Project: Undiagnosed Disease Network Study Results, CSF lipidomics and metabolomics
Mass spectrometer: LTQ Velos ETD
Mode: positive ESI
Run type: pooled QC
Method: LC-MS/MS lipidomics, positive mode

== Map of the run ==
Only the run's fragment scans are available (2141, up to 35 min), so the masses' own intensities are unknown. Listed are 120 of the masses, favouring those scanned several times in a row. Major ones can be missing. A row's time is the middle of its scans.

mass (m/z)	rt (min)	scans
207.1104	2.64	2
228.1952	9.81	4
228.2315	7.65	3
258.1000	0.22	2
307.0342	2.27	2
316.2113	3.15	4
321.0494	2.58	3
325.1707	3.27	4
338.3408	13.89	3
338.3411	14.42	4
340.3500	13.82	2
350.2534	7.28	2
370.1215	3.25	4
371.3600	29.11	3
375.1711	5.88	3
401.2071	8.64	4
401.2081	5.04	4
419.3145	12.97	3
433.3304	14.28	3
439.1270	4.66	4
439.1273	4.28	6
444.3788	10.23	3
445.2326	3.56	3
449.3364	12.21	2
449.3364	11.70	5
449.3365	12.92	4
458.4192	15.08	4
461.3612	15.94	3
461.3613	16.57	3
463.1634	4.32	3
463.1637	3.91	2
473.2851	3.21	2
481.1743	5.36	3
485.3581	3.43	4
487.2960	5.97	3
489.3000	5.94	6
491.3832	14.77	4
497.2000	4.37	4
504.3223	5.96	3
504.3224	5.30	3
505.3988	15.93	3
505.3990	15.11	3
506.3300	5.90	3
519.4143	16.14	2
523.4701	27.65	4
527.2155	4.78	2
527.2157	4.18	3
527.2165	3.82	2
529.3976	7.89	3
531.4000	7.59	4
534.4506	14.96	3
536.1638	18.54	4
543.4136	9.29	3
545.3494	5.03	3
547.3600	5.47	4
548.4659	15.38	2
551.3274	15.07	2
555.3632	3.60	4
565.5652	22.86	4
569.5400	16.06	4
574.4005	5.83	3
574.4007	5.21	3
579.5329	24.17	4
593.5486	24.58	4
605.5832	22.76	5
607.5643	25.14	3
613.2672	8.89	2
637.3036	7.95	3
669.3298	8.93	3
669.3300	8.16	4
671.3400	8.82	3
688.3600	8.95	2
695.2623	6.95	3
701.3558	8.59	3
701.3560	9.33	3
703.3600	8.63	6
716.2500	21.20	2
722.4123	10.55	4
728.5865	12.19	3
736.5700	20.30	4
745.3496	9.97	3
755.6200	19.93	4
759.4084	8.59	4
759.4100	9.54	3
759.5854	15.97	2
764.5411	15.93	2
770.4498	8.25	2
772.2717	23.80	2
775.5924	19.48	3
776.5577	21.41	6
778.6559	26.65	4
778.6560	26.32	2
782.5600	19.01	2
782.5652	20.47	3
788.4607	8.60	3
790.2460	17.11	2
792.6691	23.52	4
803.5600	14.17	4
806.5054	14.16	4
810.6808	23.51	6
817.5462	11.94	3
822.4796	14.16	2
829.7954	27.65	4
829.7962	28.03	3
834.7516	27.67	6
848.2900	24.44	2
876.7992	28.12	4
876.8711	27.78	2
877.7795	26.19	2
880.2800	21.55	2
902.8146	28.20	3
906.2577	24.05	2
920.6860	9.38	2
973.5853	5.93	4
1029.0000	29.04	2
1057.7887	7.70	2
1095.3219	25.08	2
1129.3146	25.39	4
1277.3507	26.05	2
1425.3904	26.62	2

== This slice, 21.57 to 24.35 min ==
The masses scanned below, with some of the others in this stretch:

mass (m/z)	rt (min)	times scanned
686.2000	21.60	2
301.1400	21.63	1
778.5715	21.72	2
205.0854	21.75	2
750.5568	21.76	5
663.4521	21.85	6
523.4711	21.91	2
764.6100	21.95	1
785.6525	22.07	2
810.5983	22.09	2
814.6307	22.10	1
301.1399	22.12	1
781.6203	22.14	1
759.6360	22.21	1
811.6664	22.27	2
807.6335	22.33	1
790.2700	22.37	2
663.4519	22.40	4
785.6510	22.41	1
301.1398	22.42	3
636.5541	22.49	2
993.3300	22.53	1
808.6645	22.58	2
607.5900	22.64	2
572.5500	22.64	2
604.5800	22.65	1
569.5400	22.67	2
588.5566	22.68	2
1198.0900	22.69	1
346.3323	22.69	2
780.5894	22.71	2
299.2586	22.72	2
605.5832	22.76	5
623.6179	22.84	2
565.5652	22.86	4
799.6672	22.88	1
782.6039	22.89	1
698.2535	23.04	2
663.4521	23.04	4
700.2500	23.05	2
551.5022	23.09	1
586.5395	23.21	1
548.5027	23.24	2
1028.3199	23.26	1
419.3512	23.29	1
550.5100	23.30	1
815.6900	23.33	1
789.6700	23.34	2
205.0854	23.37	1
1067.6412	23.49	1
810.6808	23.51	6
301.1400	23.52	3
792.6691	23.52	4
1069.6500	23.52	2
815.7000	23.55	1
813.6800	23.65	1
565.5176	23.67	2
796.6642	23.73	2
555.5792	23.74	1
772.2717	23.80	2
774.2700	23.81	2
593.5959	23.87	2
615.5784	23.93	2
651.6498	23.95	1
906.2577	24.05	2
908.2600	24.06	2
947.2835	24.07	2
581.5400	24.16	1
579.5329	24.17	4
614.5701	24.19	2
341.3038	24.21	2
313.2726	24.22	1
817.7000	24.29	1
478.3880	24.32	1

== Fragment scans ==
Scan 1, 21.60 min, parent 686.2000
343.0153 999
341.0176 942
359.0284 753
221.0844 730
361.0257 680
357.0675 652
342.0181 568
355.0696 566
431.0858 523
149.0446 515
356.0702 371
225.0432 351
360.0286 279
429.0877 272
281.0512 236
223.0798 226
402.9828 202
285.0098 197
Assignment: Fragments with one fitting formula: 149.0446 C5H9O5+.

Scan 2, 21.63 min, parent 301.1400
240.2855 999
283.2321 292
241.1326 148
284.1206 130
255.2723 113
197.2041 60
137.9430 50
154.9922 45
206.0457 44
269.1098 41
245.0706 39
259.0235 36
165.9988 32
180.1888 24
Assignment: Composition C16H22NaO4+; not identified further. This ion alone may not settle the call.

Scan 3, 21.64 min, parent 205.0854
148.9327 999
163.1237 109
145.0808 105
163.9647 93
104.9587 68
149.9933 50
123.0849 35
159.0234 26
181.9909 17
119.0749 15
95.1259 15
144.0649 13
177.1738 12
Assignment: Tentative composition C12H13O3+. A better scan would help confirm this. Much of the strong signal is not assigned to this ion.

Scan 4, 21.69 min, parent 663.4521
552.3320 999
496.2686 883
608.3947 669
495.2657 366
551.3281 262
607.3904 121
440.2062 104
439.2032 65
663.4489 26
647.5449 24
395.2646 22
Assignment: Likely Tris(2,4-di-tert-butylphenyl)phosphate, CC(C)(C)c1ccc(OP(=O)(Oc2ccc(C(C)(C)C)cc2C(C)(C)C)Oc2ccc(C(C)(C)C)cc2C(C)(C)C)c(C(C)(C)C)c1 (C42H63O4P, [M+H]+).

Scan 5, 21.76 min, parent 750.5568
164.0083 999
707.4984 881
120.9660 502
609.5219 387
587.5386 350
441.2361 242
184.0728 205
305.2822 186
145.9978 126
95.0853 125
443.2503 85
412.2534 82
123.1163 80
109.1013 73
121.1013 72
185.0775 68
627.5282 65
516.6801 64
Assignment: Fragments with one fitting formula: 123.1163 C9H15+, 121.1013 C9H13+, 109.1013 C8H13+, 95.0853 C7H11+.

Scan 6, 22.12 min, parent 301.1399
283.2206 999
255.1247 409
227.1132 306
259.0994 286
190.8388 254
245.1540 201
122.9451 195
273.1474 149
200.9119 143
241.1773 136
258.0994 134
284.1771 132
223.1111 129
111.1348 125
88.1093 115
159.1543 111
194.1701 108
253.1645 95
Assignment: Tentative composition C16H22NaO4+. A better scan would help confirm this.

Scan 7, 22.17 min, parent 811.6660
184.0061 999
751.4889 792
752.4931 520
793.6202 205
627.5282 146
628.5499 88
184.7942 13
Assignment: Tentative composition C47H92N2O6P+. A better scan would help confirm this. Much of the strong signal is not assigned to this ion.

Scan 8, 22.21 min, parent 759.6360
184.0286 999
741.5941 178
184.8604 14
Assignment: C43H88N2O6P+; most likely C43H87N2O6P as [M+H]+. No structure assigned. A better scan would help confirm this.
Peaks: 184.0286 C8H9O3P+•

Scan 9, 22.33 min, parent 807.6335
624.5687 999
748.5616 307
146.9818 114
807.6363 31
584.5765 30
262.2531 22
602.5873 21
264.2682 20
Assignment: Tentatively the lipid SM 40:2;O2 (C45H89N2O6P, [M+Na]+).
Peaks: 146.9818 C2H5NaO4P+; 748.5616 C42H80NNaO6P+; 807.6363 precursor

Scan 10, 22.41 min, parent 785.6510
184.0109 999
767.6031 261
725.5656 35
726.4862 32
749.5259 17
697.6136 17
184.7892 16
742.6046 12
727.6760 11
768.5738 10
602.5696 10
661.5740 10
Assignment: Tentative composition C45H90N2O6P+. A better scan would help confirm this.

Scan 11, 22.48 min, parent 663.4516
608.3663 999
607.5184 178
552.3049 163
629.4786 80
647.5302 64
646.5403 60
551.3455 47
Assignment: Composition C42H64O4P+; not identified further. A better scan would help confirm this. Much of the strong signal is not assigned to this ion.

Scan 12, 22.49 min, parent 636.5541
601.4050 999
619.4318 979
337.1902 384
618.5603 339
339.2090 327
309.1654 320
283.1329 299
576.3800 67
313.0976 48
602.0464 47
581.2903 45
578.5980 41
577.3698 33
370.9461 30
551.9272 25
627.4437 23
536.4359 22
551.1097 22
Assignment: Composition C39H74NO5+; not identified further. A better scan would help confirm this. Much of the strong signal is not assigned to this ion.

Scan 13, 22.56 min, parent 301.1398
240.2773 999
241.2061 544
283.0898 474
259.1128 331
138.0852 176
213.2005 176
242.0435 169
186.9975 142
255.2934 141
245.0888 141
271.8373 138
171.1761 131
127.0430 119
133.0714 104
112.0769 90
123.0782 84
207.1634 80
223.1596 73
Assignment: Composition C16H22NaO4+; not identified further. This ion alone may not settle the call.

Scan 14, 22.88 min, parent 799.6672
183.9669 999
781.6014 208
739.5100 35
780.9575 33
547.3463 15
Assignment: Composition C46H92N2O6P+; not identified further. A better scan would help confirm this.

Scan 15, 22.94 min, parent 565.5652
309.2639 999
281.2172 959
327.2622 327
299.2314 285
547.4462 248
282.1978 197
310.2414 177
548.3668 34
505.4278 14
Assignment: Composition C36H73N2O2+; not identified further. A better scan would help confirm this. Much of the strong signal is not assigned to this ion.

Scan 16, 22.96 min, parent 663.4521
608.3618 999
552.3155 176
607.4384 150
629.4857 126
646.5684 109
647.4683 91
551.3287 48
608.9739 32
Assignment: Composition C42H64O4P+; not identified further. A better scan would help confirm this. Much of the strong signal is not assigned to this ion.

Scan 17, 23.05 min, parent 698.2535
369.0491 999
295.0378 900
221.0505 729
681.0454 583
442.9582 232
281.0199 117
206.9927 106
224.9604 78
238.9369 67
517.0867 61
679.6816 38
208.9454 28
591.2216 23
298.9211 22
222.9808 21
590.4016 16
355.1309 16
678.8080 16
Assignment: Reads as siloxane background ion. A better scan would help confirm this.

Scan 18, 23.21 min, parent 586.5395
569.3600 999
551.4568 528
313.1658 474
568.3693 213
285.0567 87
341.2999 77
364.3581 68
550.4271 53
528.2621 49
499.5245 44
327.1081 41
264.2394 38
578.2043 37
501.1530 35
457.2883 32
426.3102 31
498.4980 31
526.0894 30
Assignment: Tentative composition C35H72NO5+. Much of the strong signal is not assigned to this ion.

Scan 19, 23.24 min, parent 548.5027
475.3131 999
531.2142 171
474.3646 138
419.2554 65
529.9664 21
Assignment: Composition C35H66NO3+; not identified further. A better scan would help confirm this. Much of the strong signal is not assigned to this ion.

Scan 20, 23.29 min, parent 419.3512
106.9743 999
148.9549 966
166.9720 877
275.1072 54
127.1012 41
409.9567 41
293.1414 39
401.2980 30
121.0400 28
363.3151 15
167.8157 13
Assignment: Tentative composition C27H47O3+. A better scan would help confirm this. Much of the strong signal is not assigned to this ion.

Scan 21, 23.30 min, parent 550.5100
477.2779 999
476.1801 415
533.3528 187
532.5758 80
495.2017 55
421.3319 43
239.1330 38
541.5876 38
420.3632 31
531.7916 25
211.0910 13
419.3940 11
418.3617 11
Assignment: Tentative composition C35H66NO3+. The selected precursor is its M+2 isotope peak.

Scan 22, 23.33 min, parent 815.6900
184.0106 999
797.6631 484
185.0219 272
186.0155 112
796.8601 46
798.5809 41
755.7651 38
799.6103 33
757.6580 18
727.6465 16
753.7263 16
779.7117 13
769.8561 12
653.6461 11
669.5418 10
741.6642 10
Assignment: Tentative composition C47H94N2O6P+. The selected precursor is its M+2 isotope peak.

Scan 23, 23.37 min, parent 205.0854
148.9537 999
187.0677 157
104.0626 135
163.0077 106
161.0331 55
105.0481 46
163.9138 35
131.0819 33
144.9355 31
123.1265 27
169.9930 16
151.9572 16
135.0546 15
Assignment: Tentative composition C12H13O3+. A better scan would help confirm this. Much of the strong signal is not assigned to this ion.

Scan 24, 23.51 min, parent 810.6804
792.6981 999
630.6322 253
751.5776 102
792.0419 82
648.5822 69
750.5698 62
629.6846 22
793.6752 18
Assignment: Tentative composition C48H92NO8+. A better scan would help confirm this. Much of the strong signal is not assigned to this ion.

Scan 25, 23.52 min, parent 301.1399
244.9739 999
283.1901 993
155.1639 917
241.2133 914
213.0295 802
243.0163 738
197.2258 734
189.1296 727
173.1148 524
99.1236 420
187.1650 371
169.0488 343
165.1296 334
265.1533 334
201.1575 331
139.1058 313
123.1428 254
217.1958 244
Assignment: Tentative composition C16H22NaO4+. A better scan would help confirm this.

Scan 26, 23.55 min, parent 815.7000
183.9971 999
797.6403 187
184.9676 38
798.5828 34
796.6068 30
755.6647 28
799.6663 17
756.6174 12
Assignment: Tentative composition C47H96N2O6P+. A better scan would help confirm this. Much of the strong signal is not assigned to this ion.

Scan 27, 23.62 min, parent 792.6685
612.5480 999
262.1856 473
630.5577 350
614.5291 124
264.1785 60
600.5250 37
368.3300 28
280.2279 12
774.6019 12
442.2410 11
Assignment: Tentatively the lipid HexCer 42:2;O2 (C48H91NO8, [M+H-H2O]+). A better scan would help confirm this.
Peaks: 612.5480 C41H72O3+•; 630.5577 C41H74O4+•

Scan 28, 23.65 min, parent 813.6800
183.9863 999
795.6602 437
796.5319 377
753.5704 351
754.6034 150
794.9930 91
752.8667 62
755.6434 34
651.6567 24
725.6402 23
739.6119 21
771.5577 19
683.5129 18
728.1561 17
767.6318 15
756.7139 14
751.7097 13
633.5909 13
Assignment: Tentative composition C47H94N2O6P+. A better scan would help confirm this.

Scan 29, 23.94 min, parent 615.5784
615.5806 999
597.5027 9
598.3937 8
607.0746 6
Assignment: Tentative composition C38H76N2NaO2+. This ion alone may not settle the call.

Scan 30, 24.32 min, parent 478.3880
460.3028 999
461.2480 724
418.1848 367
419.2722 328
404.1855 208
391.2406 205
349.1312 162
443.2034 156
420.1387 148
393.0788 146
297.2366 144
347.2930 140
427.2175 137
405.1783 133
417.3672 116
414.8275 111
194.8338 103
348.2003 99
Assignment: Tentative composition C29H52NO4+. Much of the strong signal is not assigned to this ion.

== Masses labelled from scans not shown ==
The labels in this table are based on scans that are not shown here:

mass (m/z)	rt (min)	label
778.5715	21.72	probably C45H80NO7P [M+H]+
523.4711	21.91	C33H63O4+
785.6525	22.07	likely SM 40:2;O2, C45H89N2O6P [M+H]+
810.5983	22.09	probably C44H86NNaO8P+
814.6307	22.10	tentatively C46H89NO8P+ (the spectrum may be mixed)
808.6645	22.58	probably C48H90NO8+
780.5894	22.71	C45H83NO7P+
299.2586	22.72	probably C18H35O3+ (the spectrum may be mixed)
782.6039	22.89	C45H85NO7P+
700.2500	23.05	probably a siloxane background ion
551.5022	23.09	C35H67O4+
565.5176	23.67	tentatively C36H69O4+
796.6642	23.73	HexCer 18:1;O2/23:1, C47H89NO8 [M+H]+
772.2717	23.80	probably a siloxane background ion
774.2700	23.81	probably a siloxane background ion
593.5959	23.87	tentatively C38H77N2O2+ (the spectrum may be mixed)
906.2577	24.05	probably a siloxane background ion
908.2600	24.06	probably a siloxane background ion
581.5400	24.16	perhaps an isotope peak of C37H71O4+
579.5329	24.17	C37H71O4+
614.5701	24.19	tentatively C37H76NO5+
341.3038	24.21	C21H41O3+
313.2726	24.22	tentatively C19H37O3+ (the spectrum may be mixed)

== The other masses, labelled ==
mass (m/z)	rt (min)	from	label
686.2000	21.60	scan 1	no label
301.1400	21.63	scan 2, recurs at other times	probably C16H22NaO4+ (perhaps background, or a peak's tail)
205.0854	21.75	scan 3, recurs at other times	tentatively C12H13O3+ (the spectrum may be mixed) (perhaps background, or a peak's tail)
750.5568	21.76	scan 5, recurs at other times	no label (perhaps background, or a peak's tail)
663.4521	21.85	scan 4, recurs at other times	likely Tris(2,4-di-tert-butylphenyl)phosphate, C42H63O4P [M+H]+, usually a lab contaminant (perhaps background, or a peak's tail)
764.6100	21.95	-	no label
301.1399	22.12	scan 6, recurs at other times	tentatively C16H22NaO4+ (perhaps background, or a peak's tail)
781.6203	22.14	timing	probably [M+Na]+ of the molecule that gives 759.6360 (C43H87N2O6P)
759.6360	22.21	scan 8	probably C43H87N2O6P [M+H]+
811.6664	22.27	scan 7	tentatively C47H92N2O6P+ (the spectrum may be mixed)
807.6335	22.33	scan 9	tentatively SM 40:2;O2, C45H89N2O6P [M+Na]+
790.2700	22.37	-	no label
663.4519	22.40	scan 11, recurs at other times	probably C42H64O4P+ (the spectrum may be mixed) (perhaps background, or a peak's tail)
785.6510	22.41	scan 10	tentatively C45H90N2O6P+
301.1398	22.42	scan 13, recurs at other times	probably C16H22NaO4+ (perhaps background, or a peak's tail)
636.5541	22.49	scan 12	probably C39H74NO5+ (the spectrum may be mixed)
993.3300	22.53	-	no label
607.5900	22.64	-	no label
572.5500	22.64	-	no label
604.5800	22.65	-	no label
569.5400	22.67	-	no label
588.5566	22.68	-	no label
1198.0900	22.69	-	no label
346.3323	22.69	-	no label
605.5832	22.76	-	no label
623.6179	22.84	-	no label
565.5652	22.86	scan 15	probably C36H73N2O2+ (the spectrum may be mixed)
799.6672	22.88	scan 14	probably C46H92N2O6P+
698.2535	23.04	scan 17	probably a siloxane background ion
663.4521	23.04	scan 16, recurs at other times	probably C42H64O4P+ (the spectrum may be mixed) (perhaps background, or a peak's tail)
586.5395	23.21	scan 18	tentatively C35H72NO5+ (the spectrum may be mixed)
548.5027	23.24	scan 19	probably C35H66NO3+ (the spectrum may be mixed)
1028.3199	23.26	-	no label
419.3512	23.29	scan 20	tentatively C27H47O3+ (the spectrum may be mixed)
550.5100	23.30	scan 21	perhaps an isotope peak of C35H66NO3+
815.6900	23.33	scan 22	perhaps an isotope peak of C47H94N2O6P+
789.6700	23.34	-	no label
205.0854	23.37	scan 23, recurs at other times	tentatively C12H13O3+ (the spectrum may be mixed) (perhaps background, or a peak's tail)
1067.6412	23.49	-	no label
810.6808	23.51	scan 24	tentatively C48H92NO8+ (the spectrum may be mixed)
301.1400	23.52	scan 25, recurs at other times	tentatively C16H22NaO4+ (perhaps background, or a peak's tail)
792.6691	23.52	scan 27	tentatively HexCer 42:2;O2, C48H91NO8 [M+H-H2O]+
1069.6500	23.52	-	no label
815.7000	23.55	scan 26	tentatively C47H96N2O6P+ (the spectrum may be mixed)
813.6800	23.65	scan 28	tentatively C47H94N2O6P+
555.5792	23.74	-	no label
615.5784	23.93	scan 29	tentatively C38H76N2NaO2+
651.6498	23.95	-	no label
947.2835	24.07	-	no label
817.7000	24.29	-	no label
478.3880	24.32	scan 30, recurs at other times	tentatively C29H52NO4+ (the spectrum may be mixed) (perhaps background, or a peak's tail)

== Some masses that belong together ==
- At 22.21 min, 2 masses probably come from one molecule, C43H87N2O6P: 759.6360 [M+H]+ and 781.6203 [M+Na]+.